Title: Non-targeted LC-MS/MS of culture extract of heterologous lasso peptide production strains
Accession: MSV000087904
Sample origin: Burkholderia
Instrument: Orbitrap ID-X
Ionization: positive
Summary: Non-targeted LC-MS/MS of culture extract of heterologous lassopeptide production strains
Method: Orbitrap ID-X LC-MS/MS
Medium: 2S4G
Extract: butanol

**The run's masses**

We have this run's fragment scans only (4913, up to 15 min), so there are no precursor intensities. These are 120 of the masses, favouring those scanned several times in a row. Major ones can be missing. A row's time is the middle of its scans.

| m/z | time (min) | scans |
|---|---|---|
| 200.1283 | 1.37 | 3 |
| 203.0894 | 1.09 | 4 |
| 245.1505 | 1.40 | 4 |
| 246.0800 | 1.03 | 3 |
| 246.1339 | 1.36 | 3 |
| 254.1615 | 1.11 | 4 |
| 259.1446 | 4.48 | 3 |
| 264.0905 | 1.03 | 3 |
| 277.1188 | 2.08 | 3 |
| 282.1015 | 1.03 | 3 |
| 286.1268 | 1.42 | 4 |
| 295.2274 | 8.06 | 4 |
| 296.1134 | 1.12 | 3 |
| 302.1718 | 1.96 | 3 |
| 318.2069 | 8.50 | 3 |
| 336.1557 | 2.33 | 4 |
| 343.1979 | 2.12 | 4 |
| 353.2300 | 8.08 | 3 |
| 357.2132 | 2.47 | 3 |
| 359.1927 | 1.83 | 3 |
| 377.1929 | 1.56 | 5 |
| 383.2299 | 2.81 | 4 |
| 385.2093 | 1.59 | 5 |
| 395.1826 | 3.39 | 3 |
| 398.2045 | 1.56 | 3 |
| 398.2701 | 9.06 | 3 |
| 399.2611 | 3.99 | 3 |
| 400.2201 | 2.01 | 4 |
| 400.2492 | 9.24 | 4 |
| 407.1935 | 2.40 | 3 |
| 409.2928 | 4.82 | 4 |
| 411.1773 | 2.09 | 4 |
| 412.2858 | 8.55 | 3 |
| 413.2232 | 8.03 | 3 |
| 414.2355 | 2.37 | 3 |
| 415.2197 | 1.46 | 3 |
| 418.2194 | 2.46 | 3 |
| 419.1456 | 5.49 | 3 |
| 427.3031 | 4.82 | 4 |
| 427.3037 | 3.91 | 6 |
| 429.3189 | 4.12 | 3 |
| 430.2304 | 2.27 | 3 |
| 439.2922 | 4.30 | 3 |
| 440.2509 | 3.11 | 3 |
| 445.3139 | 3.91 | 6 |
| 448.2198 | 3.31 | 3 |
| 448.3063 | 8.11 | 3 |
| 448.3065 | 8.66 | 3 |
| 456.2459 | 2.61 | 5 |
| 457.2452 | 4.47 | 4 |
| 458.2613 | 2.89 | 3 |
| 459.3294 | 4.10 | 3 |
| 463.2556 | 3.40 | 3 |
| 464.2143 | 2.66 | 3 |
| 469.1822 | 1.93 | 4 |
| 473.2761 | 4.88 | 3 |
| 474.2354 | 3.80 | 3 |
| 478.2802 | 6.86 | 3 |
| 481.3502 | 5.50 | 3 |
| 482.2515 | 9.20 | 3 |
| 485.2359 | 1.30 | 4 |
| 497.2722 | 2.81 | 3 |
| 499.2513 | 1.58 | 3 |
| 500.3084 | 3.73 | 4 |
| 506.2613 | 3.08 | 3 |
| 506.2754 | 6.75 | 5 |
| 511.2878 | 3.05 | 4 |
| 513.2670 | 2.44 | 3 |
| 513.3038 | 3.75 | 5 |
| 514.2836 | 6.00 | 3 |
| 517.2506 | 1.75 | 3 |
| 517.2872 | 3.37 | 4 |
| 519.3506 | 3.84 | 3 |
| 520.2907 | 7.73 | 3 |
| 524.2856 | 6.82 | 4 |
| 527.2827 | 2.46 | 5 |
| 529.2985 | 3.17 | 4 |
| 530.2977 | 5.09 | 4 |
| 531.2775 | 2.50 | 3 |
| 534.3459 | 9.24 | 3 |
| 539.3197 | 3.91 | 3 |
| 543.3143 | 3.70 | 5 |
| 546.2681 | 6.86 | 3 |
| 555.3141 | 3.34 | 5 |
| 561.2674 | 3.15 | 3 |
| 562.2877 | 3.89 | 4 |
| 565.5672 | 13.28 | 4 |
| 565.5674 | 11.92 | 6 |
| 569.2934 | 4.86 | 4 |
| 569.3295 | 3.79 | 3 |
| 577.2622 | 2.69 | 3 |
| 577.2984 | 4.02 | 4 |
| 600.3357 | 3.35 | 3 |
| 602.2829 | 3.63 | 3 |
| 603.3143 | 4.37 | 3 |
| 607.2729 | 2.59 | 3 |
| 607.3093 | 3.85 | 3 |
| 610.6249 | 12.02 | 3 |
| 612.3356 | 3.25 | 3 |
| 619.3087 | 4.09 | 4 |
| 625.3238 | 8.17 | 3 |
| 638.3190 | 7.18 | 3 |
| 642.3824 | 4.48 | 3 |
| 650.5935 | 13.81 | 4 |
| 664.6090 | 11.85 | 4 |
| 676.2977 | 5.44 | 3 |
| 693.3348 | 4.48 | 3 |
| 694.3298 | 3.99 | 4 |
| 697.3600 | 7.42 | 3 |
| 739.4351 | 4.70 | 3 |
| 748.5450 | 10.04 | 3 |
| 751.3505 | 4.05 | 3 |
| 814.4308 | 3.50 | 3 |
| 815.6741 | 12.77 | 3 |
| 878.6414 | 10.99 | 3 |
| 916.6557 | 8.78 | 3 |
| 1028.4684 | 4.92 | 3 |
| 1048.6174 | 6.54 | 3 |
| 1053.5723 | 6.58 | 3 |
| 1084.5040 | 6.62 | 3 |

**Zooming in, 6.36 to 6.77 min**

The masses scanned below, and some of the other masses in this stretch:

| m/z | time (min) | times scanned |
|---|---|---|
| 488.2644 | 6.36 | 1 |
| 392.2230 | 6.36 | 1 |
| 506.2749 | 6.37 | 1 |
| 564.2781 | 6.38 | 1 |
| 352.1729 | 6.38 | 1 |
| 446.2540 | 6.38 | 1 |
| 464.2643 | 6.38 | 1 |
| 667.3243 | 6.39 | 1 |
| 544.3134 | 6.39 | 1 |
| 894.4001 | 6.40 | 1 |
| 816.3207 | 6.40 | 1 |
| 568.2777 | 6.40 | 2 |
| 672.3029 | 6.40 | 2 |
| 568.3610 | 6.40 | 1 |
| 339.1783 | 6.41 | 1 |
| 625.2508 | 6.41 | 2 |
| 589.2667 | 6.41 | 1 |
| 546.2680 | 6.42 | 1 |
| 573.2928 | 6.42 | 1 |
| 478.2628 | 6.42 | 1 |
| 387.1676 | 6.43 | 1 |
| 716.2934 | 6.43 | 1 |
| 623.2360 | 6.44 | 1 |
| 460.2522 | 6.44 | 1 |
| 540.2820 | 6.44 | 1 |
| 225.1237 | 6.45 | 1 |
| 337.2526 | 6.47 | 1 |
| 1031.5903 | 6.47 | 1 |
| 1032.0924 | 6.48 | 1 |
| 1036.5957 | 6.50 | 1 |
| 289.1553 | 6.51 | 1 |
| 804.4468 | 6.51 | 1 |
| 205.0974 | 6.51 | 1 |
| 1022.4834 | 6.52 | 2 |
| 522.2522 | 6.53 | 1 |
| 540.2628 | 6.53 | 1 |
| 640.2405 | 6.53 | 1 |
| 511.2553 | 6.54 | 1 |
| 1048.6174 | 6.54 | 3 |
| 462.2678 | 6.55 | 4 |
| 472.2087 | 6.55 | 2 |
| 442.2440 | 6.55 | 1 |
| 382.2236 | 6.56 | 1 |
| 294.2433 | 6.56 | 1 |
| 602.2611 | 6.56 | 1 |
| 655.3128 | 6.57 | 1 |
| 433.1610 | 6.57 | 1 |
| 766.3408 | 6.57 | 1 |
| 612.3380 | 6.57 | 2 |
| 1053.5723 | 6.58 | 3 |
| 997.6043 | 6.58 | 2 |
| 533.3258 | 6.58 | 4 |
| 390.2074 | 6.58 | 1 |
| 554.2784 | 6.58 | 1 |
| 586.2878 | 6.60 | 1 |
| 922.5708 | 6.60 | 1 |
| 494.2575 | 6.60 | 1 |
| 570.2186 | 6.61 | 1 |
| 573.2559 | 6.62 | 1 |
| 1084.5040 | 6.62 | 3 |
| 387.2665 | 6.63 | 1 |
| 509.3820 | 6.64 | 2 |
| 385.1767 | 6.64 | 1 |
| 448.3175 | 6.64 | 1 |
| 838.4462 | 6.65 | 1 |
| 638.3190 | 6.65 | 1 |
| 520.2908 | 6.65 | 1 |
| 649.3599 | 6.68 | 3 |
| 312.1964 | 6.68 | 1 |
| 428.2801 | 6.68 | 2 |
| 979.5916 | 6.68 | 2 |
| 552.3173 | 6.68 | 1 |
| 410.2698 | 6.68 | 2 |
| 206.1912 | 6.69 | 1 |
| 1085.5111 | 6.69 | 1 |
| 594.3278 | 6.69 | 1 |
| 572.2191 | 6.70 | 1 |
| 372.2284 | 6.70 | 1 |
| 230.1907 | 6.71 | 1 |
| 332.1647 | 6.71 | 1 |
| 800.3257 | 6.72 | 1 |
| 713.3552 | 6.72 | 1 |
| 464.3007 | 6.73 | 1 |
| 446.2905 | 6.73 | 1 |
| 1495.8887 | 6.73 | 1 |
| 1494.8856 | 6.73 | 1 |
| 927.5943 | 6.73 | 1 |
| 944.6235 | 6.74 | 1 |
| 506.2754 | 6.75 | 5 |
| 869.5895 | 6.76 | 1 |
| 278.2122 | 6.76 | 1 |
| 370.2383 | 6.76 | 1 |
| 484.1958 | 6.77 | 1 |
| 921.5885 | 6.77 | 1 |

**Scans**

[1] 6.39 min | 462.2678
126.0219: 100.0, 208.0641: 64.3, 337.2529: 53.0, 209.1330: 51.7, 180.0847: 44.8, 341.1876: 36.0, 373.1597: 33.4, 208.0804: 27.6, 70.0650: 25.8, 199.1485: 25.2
Best ion formula, uncertain: C26H40NO4S+.
Annotated peaks:
- 337.2529 = C24H33O+
- 209.1330 = C16H17+
- 208.0641 = C7H14NO4S+
- 199.1485 = C15H19+
- 180.0847 = C10H14NS+
- 126.0219 = C2H8NO3S+
- 70.0650 = C4H8N+

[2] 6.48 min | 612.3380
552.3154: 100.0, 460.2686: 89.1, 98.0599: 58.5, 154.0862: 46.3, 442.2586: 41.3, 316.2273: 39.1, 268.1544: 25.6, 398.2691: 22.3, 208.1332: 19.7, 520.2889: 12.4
The ion is C31H50NO11+.
Annotated peaks:
- 552.3154 = C29H46NO9+ (loss of C2H4O2)
- 520.2889 = C28H42NO8+ (loss of C3H8O3)
- 460.2686 = C26H38NO6+
- 398.2691 = C25H36NO3+
- 316.2273 = C20H30NO2+
- 268.1544 = C14H22NO4+
- 208.1332 = C12H18NO2+
- 154.0862 = C8H12NO2+
- 98.0599 = C5H8NO+

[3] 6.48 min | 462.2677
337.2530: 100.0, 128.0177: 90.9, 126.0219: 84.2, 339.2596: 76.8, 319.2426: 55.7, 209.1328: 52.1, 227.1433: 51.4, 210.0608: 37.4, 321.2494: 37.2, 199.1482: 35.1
Losses from the precursor: C2H8NO4P to 321.2494. No formula scored well. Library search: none.

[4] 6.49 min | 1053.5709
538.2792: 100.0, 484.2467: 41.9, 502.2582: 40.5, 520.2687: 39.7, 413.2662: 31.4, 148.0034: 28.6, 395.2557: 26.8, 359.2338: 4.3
The ion is C52H90N2NaO14S2+. Likely class: Steroids and steroid derivatives.

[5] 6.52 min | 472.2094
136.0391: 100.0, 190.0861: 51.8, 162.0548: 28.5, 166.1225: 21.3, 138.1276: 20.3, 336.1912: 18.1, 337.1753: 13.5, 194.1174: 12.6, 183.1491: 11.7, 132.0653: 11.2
Likely formula C24H29N3O7 ([M+H]+, ion C24H30N3O7+).
Annotated peaks:
- 337.1753 = C17H25N2O5+
- 336.1912 = C17H26N3O4+
- 194.1174 = C11H16NO2+
- 190.0861 = C11H12NO2+
- 183.1491 = C10H19N2O+
- 166.1225 = C10H16NO+
- 162.0548 = C9H8NO2+
- 138.1276 = C9H16N+
- 136.0391 = C7H6NO2+
- 132.0653 = C5H10NO3+

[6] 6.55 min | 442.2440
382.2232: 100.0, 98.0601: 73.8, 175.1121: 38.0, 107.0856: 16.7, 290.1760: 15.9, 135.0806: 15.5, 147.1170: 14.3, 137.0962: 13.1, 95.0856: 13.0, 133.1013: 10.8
The ion is C22H36NO8+.
Annotated peaks:
- 382.2232 = C20H32NO6+ (loss of C2H4O2)
- 290.1760 = C17H24NO3+
- 175.1121 = C12H15O+
- 147.1170 = C11H15+
- 137.0962 = C9H13O+
- 135.0806 = C9H11O+
- 133.1013 = C10H13+
- 107.0856 = C8H11+
- 98.0601 = C5H8NO+
- 95.0856 = C7H11+

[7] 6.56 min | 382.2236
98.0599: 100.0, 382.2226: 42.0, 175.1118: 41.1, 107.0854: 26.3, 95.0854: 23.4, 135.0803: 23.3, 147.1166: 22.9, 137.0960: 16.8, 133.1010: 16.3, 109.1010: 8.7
Tentative formulas, best first: C20H32NO6+, score 0.70. Assuming C20H32NO6+: fragments: 175.1118 C12H15O+, 147.1166 C11H15+, 137.0960 C9H13O+, 135.0803 C9H11O+, 133.1010 C10H13+, 109.1010 C8H13+, 107.0854 C8H11+, 95.0854 C7H11+. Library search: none.

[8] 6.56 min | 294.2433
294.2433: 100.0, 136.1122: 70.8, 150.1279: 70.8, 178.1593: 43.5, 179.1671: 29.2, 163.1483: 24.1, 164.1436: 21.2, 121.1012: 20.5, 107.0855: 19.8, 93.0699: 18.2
Likely formula C18H31NO2 ([M+H]+, ion C18H32NO2+). Likely class: Carboxylic acids and derivatives.
Annotated peaks:
- 294.2433 = C18H32NO2+ (precursor)
- 178.1593 = C12H20N+
- 164.1436 = C11H18N+
- 163.1483 = C12H19+
- 150.1279 = C10H16N+
- 136.1122 = C9H14N+
- 121.1012 = C9H13+
- 107.0855 = C8H11+
- 93.0699 = C7H9+

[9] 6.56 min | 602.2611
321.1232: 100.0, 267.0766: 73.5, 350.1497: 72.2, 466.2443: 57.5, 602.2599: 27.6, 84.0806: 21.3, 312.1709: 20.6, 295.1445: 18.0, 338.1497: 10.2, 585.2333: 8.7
Likely formula C32H35N5O7 ([M+H]+, ion C32H36N5O7+).
Annotated peaks:
- 602.2599 = C32H36N5O7+ (precursor)
- 585.2333 = C32H33N4O7+ (loss of NH3)
- 466.2443 = C25H32N5O4+
- 350.1497 = C20H20N3O3+
- 338.1497 = C19H20N3O3+
- 321.1232 = C19H17N2O3+
- 312.1709 = C18H22N3O2+
- 295.1445 = C18H19N2O2+
- 267.0766 = C15H11N2O3+
- 84.0806 = C5H10N+

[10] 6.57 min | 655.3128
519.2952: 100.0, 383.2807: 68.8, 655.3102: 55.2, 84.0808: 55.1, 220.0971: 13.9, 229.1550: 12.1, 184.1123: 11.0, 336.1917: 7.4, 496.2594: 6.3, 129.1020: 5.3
Best ion formula, uncertain: C37H43N4O7+.
Annotated peaks:
- 655.3102 = C37H43N4O7+ (precursor)
- 519.2952 = C30H39N4O4+
- 496.2594 = C31H34N3O3+
- 336.1917 = C17H26N3O4+
- 229.1550 = C11H21N2O3+
- 220.0971 = C12H14NO3+
- 184.1123 = C13H14N+
- 129.1020 = C6H13N2O+
- 84.0808 = C5H10N+

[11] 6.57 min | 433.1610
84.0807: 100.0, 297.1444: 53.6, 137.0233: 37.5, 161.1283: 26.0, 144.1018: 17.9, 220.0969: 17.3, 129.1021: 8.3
Likely methyl (2S)-2,6-bis[(2,3-dihydroxybenzoyl)amino]hexanoate, COC(=O)C(CCCCNC(=O)c1cccc(O)c1O)NC(=O)c1cccc(O)c1O (C21H24N2O8, [M+H]+). Likely class: Benzene and substituted derivatives.
Ranked candidates for C21H24N2O8 [M+H]+:
- 74% methyl (2S)-2,6-bis[(2,3-dihydroxybenzoyl)amino]hexanoate, COC(=O)C(CCCCNC(=O)c1cccc(O)c1O)NC(=O)c1cccc(O)c1O
- 4% methyl 2,6-bis[(3,4-dihydroxybenzoyl)amino]hexanoate, COC(=O)C(CCCCNC(=O)c1ccc(O)c(O)c1)NC(=O)c1ccc(O)c(O)c1
- 22% other
Annotated peaks:
- 297.1444 = C14H21N2O5+
- 220.0969 = C12H14NO3+
- 161.1283 = C7H17N2O2+
- 144.1018 = C7H14NO2+
- 137.0233 = C7H5O3+ from *C(=O)c1cccc(O)c1O
- 129.1021 = C6H13N2O+
- 84.0807 = C5H10N+

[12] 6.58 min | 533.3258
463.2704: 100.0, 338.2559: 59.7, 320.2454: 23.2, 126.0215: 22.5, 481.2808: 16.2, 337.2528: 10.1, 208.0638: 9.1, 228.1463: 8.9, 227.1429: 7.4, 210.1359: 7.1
Best ion formula, uncertain: C26H49N2O7S+.

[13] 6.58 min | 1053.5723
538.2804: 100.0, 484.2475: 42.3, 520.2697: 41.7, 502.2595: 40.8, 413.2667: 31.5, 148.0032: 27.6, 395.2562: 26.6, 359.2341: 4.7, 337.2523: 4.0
The ion is C52H90N2NaO14S2+. Likely class: Steroids and steroid derivatives.

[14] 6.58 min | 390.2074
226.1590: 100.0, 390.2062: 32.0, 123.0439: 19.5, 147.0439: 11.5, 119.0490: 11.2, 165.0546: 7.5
Best ion formula, uncertain: C25H28NO3+.
Annotated peaks:
- 390.2062 = C25H28NO3+ (precursor)
- 226.1590 = C16H20N+
- 165.0546 = C9H9O3+
- 147.0439 = C9H7O2+
- 123.0439 = C7H7O2+
- 119.0490 = C8H7O+

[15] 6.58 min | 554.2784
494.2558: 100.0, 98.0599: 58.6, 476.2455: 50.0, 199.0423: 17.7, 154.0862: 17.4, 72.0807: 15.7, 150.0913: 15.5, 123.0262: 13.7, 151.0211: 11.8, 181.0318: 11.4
Losses from the precursor: C2H4O2 to 494.2558. By mass alone: 154.0862 C8H12NO2+, 150.0913 C9H12NO+, 98.0599 C5H8NO+, 72.0807 C4H10N+. Tentative formulas, best first: C28H44NO8S+, score 0.42. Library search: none.

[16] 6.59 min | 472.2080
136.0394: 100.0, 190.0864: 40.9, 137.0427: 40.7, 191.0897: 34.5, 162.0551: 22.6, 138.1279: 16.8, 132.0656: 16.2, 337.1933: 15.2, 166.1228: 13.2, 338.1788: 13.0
Likely formula C24H29N3O7 ([M+H]+, ion C24H30N3O7+).
Annotated peaks:
- 190.0864 = C11H12NO2+
- 166.1228 = C10H16NO+
- 162.0551 = C9H8NO2+
- 138.1279 = C9H16N+
- 136.0394 = C7H6NO2+
- 132.0656 = C5H10NO3+

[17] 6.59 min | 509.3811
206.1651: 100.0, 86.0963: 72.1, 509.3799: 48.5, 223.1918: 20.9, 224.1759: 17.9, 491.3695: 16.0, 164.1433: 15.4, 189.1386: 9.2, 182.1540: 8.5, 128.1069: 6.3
Likely formula C26H48N6O4 ([M+H]+, ion C26H49N6O4+).
Annotated peaks:
- 509.3799 = C26H49N6O4+ (precursor)
- 491.3695 = C26H47N6O3+ (loss of H2O)
- 224.1759 = C12H22N3O+
- 223.1918 = C12H23N4+
- 206.1651 = C12H20N3+
- 189.1386 = C12H17N2+
- 182.1540 = C11H20NO+
- 164.1433 = C11H18N+
- 128.1069 = C7H14NO+
- 86.0963 = C5H12N+

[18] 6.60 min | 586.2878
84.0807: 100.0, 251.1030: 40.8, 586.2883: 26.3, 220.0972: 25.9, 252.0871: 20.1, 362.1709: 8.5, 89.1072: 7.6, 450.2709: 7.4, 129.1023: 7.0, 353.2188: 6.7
Best ion formula, uncertain: C29H40N5O8+.
Annotated peaks:
- 586.2883 = C29H40N5O8+ (precursor)
- 450.2709 = C22H36N5O5+
- 362.1709 = C18H24N3O5+
- 353.2188 = C17H29N4O4+
- 251.1030 = C12H15N2O4+
- 220.0972 = C12H14NO3+
- 129.1023 = C6H13N2O+
- 89.1072 = C4H13N2+
- 84.0807 = C5H10N+

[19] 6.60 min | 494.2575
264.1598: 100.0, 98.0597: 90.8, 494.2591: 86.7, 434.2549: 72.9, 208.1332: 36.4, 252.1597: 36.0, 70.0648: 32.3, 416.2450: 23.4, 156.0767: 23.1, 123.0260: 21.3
Best ion formula, uncertain: C26H40NO6S+. Likely class: Steroids and steroid derivatives. A better scan would help confirm this.
Annotated peaks:
- 494.2591 = C26H40NO6S+ (precursor)
- 434.2549 = C24H36NO6+ (loss of C2H4S)
- 264.1598 = C15H22NO3+
- 252.1597 = C14H22NO3+
- 208.1332 = C12H18NO2+
- 123.0260 = C7H7S+
- 98.0597 = C5H8NO+
- 70.0648 = C4H8N+

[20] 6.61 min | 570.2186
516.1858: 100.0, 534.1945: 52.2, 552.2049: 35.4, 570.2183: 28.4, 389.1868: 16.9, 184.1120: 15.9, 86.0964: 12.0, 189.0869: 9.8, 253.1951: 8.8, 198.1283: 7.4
Losses from the precursor: 3 H2O to 516.1858. By mass alone: 86.0964 C5H12N+. No formula scored well. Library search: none.

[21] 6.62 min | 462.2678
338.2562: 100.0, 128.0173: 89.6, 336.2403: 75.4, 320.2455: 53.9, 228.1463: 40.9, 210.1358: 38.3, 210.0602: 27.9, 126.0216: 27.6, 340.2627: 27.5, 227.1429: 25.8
Best ion formula, uncertain: C26H40NO4S+. Some main peaks are unassigned, so the spectrum may be mixed.

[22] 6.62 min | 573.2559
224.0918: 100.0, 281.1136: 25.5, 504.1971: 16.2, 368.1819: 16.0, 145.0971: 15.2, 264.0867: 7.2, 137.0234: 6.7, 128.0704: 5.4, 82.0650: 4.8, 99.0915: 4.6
By mass alone: 145.0971 C6H13N2O2+, 128.0704 C6H10NO2+. Tentative formulas, best first: C28H37N4O9+, score 0.14. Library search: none.

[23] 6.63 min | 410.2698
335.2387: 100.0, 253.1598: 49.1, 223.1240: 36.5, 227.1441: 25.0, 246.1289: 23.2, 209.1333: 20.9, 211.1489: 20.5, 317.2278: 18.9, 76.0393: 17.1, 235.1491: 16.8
Best ion formula, uncertain: C26H36NO3+.
Annotated peaks:
- 317.2278 = C24H29+ (loss of C2H7NO3)
- 253.1598 = C18H21O+
- 235.1491 = C18H19+
- 227.1441 = C16H19O+
- 211.1489 = C16H19+
- 209.1333 = C16H17+
- 76.0393 = C2H6NO2+

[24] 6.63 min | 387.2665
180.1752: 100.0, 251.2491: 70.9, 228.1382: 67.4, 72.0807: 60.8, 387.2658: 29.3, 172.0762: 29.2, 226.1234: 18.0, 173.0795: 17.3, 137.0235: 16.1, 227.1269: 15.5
By mass alone: 72.0807 C4H10N+. No formula scored well. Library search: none.

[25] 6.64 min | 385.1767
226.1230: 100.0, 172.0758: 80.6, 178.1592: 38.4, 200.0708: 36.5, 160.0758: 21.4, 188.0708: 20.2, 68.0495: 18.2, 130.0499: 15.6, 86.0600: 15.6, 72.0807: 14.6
Best ion formula, uncertain: C21H25N2O5+.
Annotated peaks:
- 226.1230 = C15H16NO+
- 200.0708 = C12H10NO2+
- 188.0708 = C11H10NO2+
- 178.1592 = C12H20N+
- 172.0758 = C11H10NO+
- 160.0758 = C10H10NO+
- 130.0499 = C5H8NO3+
- 86.0600 = C4H8NO+
- 72.0807 = C4H10N+
- 68.0495 = C4H6N+

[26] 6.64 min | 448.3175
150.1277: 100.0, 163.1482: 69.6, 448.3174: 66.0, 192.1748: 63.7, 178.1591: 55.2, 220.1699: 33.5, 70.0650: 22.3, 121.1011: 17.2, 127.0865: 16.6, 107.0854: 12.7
Tentative formulas, best first: C25H42N3O4+, score 0.74. If right, neutral C25H41N3O4, [M+H]+. Assuming C25H42N3O4+: assigned ions: 220.1699 C14H22NO+, 192.1748 C13H22N+, 178.1591 C12H20N+, 163.1482 C12H19+, 150.1277 C10H16N+, 127.0865 C6H11N2O+, 121.1011 C9H13+, 107.0854 C8H11+, 70.0650 C4H8N+. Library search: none.

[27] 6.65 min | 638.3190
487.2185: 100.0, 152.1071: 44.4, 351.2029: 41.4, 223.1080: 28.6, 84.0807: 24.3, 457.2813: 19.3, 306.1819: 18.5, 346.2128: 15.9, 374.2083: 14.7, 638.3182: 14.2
Likely formula C33H43N5O8 ([M+H]+, ion C33H44N5O8+).
Annotated peaks:
- 638.3182 = C33H44N5O8+ (precursor)
- 487.2185 = C24H31N4O7+
- 374.2083 = C20H28N3O4+
- 346.2128 = C19H28N3O3+
- 306.1819 = C16H24N3O3+
- 223.1080 = C11H15N2O3+
- 152.1071 = C9H14NO+
- 84.0807 = C5H10N+

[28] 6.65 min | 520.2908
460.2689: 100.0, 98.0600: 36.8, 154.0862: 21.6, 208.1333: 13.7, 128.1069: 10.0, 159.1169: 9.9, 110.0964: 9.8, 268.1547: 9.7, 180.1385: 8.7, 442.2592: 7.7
Likely formula C28H41NO8 ([M+H]+, ion C28H42NO8+).
Ranked candidates:
- 20% Thailanstatin D, CC(=O)OC(C)C=CC(=O)NC1CC(C)C(CC=C(C)C=CC2CC3(CO3)CC(CC(=O)O)O2)OC1C as [M+H]+
- 4% CC(=O)OC(C)C=CC(=O)NC1CC(C)C(CC=C(C)C=CC2OC(CC(=O)O)CC(CO)C2O)OC1C as [M+H-H2O]+
- 4% CC(=O)OC(C)C=CC(=O)NC1CC(C)C(CC=C(C)C=CC2OC(CC=O)CC3(CO3)C2O)OC1C as [M+H]+
- 72% other
Annotated peaks:
- 460.2689 = C26H38NO6+ (loss of C2H4O2)
- 442.2592 = C26H36NO5+ (loss of C2H6O3)
- 268.1547 = C14H22NO4+
- 208.1333 = C12H18NO2+
- 180.1385 = C11H18NO+
- 159.1169 = C12H15+
- 154.0862 = C8H12NO2+
- 128.1069 = C7H14NO+
- 110.0964 = C7H12N+
- 98.0600 = C5H8NO+

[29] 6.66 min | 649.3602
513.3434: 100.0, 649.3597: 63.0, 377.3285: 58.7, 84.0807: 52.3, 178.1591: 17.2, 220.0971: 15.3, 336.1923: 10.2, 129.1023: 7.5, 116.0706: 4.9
By mass alone: 129.1023 C6H13N2O+, 84.0807 C5H10N+. Possible markers: 84.0807 (lysine or pipecolate immonium). No formula scored well. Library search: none.

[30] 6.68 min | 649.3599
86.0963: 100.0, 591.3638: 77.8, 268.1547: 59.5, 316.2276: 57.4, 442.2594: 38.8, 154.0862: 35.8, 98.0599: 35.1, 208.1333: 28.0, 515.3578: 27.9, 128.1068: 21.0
By mass alone: 154.0862 C8H12NO2+, 128.1068 C7H14NO+, 98.0599 C5H8NO+, 86.0963 C5H12N+. Possible markers: 86.0963 (leucine or isoleucine immonium). No formula scored well. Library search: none.

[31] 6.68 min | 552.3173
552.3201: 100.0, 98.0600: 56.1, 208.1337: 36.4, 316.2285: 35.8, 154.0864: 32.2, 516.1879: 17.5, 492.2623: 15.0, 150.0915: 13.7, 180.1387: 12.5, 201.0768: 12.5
Tentatively COC(=O)CC1CC(C)(O)C(O)C(C=CC(C)=CCC2OC(C)C(NC(=O)C=CC(C)OC(C)=O)CC2C)O1 or a related isomer (C29H45NO9, [M+H]+).
Annotated peaks:
- 552.3201 = C29H46NO9+ (precursor)
- 316.2285 = C20H30NO2+
- 208.1337 = C12H18NO2+
- 201.0768 = C9H13O5+
- 180.1387 = C11H18NO+
- 154.0864 = C8H12NO2+
- 150.0915 = C9H12NO+
- 98.0600 = C5H8NO+

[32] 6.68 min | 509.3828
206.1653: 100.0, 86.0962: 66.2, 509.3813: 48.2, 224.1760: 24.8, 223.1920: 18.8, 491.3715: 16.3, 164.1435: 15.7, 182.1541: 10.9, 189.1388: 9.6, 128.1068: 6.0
Likely formula C26H48N6O4 ([M+H]+, ion C26H49N6O4+).
Annotated peaks:
- 509.3813 = C26H49N6O4+ (precursor)
- 491.3715 = C26H47N6O3+ (loss of H2O)
- 224.1760 = C12H22N3O+
- 223.1920 = C12H23N4+
- 206.1653 = C12H20N3+
- 189.1388 = C12H17N2+
- 182.1541 = C11H20NO+
- 164.1435 = C11H18N+
- 128.1068 = C7H14NO+
- 86.0962 = C5H12N+

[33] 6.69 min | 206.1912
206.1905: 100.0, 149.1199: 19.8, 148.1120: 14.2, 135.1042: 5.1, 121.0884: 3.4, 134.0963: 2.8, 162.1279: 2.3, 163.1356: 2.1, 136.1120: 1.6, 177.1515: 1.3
Likely formula C14H23N ([M+H]+, ion C14H24N+). Likely class: Pyridines and derivatives.
Annotated peaks:
- 206.1905 = C14H24N+ (precursor)
- 163.1356 = C11H17N+•
- 162.1279 = C11H16N+ (loss of C3H8)
- 149.1199 = C10H15N+•
- 148.1120 = C10H14N+ (loss of C4H10)
- 136.1120 = C9H14N+ (loss of C5H10)
- 135.1042 = C9H13N+•
- 134.0963 = C9H12N+ (loss of C5H12)
- 121.0884 = C8H11N+•

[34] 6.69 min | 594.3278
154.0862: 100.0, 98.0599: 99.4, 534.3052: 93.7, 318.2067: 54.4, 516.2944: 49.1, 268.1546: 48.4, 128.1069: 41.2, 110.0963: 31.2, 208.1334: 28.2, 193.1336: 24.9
The ion is C31H48NO10+.
Annotated peaks:
- 534.3052 = C29H44NO8+ (loss of C2H4O2)
- 516.2944 = C29H42NO7+ (loss of C2H6O3)
- 318.2067 = C19H28NO3+
- 268.1546 = C14H22NO4+
- 208.1334 = C12H18NO2+
- 154.0862 = C8H12NO2+
- 128.1069 = C7H14NO+
- 110.0963 = C7H12N+
- 98.0599 = C5H8NO+

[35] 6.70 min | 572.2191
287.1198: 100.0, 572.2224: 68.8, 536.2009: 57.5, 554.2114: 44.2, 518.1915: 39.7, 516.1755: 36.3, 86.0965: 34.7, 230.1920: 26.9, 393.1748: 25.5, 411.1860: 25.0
By mass alone: 86.0965 C5H12N+. Possible markers: 86.0965 (leucine or isoleucine immonium). No formula scored well. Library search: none.

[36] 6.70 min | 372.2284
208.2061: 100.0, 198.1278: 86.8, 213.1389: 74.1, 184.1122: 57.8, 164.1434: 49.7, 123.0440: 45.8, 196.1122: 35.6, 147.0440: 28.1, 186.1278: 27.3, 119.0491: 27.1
Best ion formula, uncertain: C21H30N3O3+.
Annotated peaks:
- 213.1389 = C14H17N2+
- 208.2061 = C14H26N+
- 198.1278 = C14H16N+
- 196.1122 = C14H14N+
- 186.1278 = C13H16N+
- 184.1122 = C13H14N+
- 164.1434 = C11H18N+
- 147.0440 = C9H7O2+
- 123.0440 = C7H7O2+
- 119.0491 = C8H7O+

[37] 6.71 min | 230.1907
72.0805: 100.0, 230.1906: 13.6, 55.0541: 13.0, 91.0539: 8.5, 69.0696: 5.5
The ion is C16H24N+.
Annotated peaks:
- 230.1906 = C16H24N+ (precursor)
- 91.0539 = C7H7+
- 72.0805 = C4H10N+
- 69.0696 = C5H9+
- 55.0541 = C4H7+

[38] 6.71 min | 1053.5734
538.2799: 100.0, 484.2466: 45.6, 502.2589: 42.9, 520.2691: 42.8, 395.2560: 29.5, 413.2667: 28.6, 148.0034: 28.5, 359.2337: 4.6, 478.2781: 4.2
The ion is C52H90N2NaO14S2+. Likely class: Steroids and steroid derivatives.

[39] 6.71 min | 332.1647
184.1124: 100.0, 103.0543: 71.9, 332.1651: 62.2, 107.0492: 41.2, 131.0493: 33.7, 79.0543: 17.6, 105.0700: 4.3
Likely formula C22H22NO2 ([M]+, ion C22H22NO2+). Likely class: Phenylpropanoic acids.
Annotated peaks:
- 332.1651 = C22H22NO2+ (precursor)
- 184.1124 = C13H14N+
- 131.0493 = C9H7O+
- 107.0492 = C7H7O+
- 105.0700 = C8H9+
- 103.0543 = C8H7+
- 79.0543 = C6H7+

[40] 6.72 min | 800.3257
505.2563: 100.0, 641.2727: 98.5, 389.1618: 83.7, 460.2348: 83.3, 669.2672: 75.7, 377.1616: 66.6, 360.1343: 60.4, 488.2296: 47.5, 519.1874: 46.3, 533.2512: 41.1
No formula scored well. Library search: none.

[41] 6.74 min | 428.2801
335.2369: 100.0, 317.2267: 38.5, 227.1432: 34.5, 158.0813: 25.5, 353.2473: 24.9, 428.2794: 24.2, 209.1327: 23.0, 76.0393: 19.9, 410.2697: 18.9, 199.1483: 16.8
The ion is C26H38NO4+. Likely class: Steroids and steroid derivatives.
Annotated peaks:
- 428.2794 = C26H38NO4+ (precursor)
- 410.2697 = C26H36NO3+ (loss of H2O)
- 353.2473 = C24H33O2+ (loss of C2H5NO2)
- 335.2369 = C24H31O+ (loss of C2H7NO3)
- 317.2267 = C24H29+
- 227.1432 = C16H19O+
- 209.1327 = C16H17+
- 199.1483 = C15H19+
- 158.0813 = C7H12NO3+
- 76.0393 = C2H6NO2+

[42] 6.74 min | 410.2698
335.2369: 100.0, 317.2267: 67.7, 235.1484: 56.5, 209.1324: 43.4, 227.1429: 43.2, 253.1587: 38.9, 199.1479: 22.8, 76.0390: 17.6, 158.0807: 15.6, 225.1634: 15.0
Best ion formula, uncertain: C26H36NO3+.
Annotated peaks:
- 335.2369 = C24H31O+ (loss of C2H5NO2)
- 317.2267 = C24H29+ (loss of C2H7NO3)
- 253.1587 = C18H21O+
- 235.1484 = C18H19+
- 227.1429 = C16H19O+
- 225.1634 = C17H21+
- 209.1324 = C16H17+
- 199.1479 = C15H19+
- 158.0807 = C7H12NO3+
- 76.0390 = C2H6NO2+

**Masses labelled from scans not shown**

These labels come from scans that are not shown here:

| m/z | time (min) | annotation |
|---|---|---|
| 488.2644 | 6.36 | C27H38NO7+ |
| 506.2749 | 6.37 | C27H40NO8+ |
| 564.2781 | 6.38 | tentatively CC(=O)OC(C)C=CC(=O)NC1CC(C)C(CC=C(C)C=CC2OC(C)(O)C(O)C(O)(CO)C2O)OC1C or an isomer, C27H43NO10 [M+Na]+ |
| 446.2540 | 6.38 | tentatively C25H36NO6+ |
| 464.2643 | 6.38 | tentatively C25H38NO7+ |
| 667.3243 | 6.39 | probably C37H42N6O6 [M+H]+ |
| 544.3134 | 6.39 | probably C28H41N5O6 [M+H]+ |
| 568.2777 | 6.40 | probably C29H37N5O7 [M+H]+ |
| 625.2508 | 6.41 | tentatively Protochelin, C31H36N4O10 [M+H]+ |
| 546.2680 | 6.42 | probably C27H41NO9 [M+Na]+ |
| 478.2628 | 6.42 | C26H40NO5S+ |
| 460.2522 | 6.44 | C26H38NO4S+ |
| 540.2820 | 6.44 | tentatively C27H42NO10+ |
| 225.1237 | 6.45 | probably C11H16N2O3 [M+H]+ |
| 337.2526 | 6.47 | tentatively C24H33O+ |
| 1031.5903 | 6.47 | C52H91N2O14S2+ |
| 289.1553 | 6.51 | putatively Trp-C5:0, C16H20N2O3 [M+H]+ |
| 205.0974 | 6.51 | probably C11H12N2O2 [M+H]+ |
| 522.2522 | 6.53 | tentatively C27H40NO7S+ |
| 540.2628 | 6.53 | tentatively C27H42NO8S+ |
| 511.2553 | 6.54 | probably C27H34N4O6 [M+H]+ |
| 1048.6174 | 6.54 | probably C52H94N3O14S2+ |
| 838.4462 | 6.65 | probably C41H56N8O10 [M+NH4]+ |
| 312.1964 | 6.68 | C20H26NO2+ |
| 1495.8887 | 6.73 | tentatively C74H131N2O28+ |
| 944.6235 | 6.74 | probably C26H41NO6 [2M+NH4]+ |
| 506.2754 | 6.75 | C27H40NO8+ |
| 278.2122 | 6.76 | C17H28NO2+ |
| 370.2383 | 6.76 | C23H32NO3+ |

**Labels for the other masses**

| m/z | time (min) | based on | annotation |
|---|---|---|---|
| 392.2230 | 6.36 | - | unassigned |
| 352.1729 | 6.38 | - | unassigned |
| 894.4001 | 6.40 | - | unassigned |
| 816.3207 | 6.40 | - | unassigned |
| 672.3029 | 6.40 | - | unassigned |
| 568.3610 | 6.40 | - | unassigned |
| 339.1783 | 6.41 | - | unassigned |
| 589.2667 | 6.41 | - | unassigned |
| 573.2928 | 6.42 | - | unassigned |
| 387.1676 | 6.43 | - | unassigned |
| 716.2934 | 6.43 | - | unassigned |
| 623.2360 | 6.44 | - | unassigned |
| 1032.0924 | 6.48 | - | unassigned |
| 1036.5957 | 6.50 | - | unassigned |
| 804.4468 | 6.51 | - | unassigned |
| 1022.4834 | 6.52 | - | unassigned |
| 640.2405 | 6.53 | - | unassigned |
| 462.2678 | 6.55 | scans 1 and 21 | tentatively C26H40NO4S+ |
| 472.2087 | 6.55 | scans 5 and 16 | probably C24H29N3O7 [M+H]+ |
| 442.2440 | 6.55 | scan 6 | C22H36NO8+ |
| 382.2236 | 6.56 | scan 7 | unassigned |
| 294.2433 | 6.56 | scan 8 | probably C18H31NO2 [M+H]+ |
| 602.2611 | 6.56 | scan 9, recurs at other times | probably C32H35N5O7 [M+H]+ (perhaps background, or a peak's tail) |
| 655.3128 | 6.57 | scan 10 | tentatively C37H43N4O7+ |
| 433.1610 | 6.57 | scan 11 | likely methyl (2S)-2,6-bis[(2,3-dihydroxybenzoyl)amino]hexanoate, C21H24N2O8 [M+H]+ |
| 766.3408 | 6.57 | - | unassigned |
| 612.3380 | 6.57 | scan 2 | C31H50NO11+ |
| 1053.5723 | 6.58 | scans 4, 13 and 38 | C52H90N2NaO14S2+ |
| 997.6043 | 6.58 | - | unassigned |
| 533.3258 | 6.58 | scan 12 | tentatively C26H49N2O7S+ |
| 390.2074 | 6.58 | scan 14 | tentatively C25H28NO3+ |
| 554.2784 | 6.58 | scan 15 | unassigned |
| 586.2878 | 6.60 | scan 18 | tentatively C29H40N5O8+ |
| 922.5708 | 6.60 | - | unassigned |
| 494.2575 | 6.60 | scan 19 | tentatively C26H40NO6S+ |
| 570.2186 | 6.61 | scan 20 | unassigned |
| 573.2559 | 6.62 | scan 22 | unassigned |
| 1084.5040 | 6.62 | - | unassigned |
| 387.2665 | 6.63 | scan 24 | unassigned |
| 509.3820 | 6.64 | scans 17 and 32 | probably C26H48N6O4 [M+H]+ |
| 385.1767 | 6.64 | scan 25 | tentatively C21H25N2O5+ |
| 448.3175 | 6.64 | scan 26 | unassigned |
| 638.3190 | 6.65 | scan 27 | probably C33H43N5O8 [M+H]+ |
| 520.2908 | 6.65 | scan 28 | probably C28H41NO8 [M+H]+ |
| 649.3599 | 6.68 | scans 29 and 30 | unassigned |
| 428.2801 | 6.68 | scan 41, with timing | probably [M+H-2H2O]+ of the molecule that gives 944.6235 (C26H41NO6) |
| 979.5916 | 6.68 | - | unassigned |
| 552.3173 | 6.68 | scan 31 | tentatively COC(=O)CC1CC(C)(O)C(O)C(C=CC(C)=CCC2OC(C)C(NC(=O)C=CC(C)OC(C)=O)CC2C)O1 or an isomer, C29H45NO9 [M+H]+ |
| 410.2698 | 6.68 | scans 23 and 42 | tentatively C26H36NO3+ |
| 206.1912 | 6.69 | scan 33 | probably C14H23N [M+H]+ |
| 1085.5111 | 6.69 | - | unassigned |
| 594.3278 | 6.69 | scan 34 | C31H48NO10+ |
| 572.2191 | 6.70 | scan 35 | unassigned |
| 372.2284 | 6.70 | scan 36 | tentatively C21H30N3O3+ |
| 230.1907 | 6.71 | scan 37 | C16H24N+ |
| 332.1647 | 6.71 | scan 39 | probably C22H22NO2 [M]+ |
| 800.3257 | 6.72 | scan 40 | unassigned |
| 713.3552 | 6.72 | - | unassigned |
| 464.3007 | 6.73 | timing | probably [M+H]+ of the molecule that gives 944.6235 (C26H41NO6) |
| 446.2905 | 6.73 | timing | probably [M+H-H2O]+ of the molecule that gives 944.6235 (C26H41NO6) |
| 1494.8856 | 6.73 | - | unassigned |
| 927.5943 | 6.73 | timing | probably [2M+H]+ of the molecule that gives 944.6235 (C26H41NO6) |
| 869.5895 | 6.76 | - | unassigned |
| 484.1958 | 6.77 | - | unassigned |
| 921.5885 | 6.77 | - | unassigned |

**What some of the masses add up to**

- At 6.74 min, 5 masses probably come from one molecule, C26H41NO6: 944.6235 [2M+NH4]+, 464.3007 [M+H]+, 446.2905 [M+H-H2O]+, 428.2801 [M+H-2H2O]+ and 927.5943 [2M+H]+.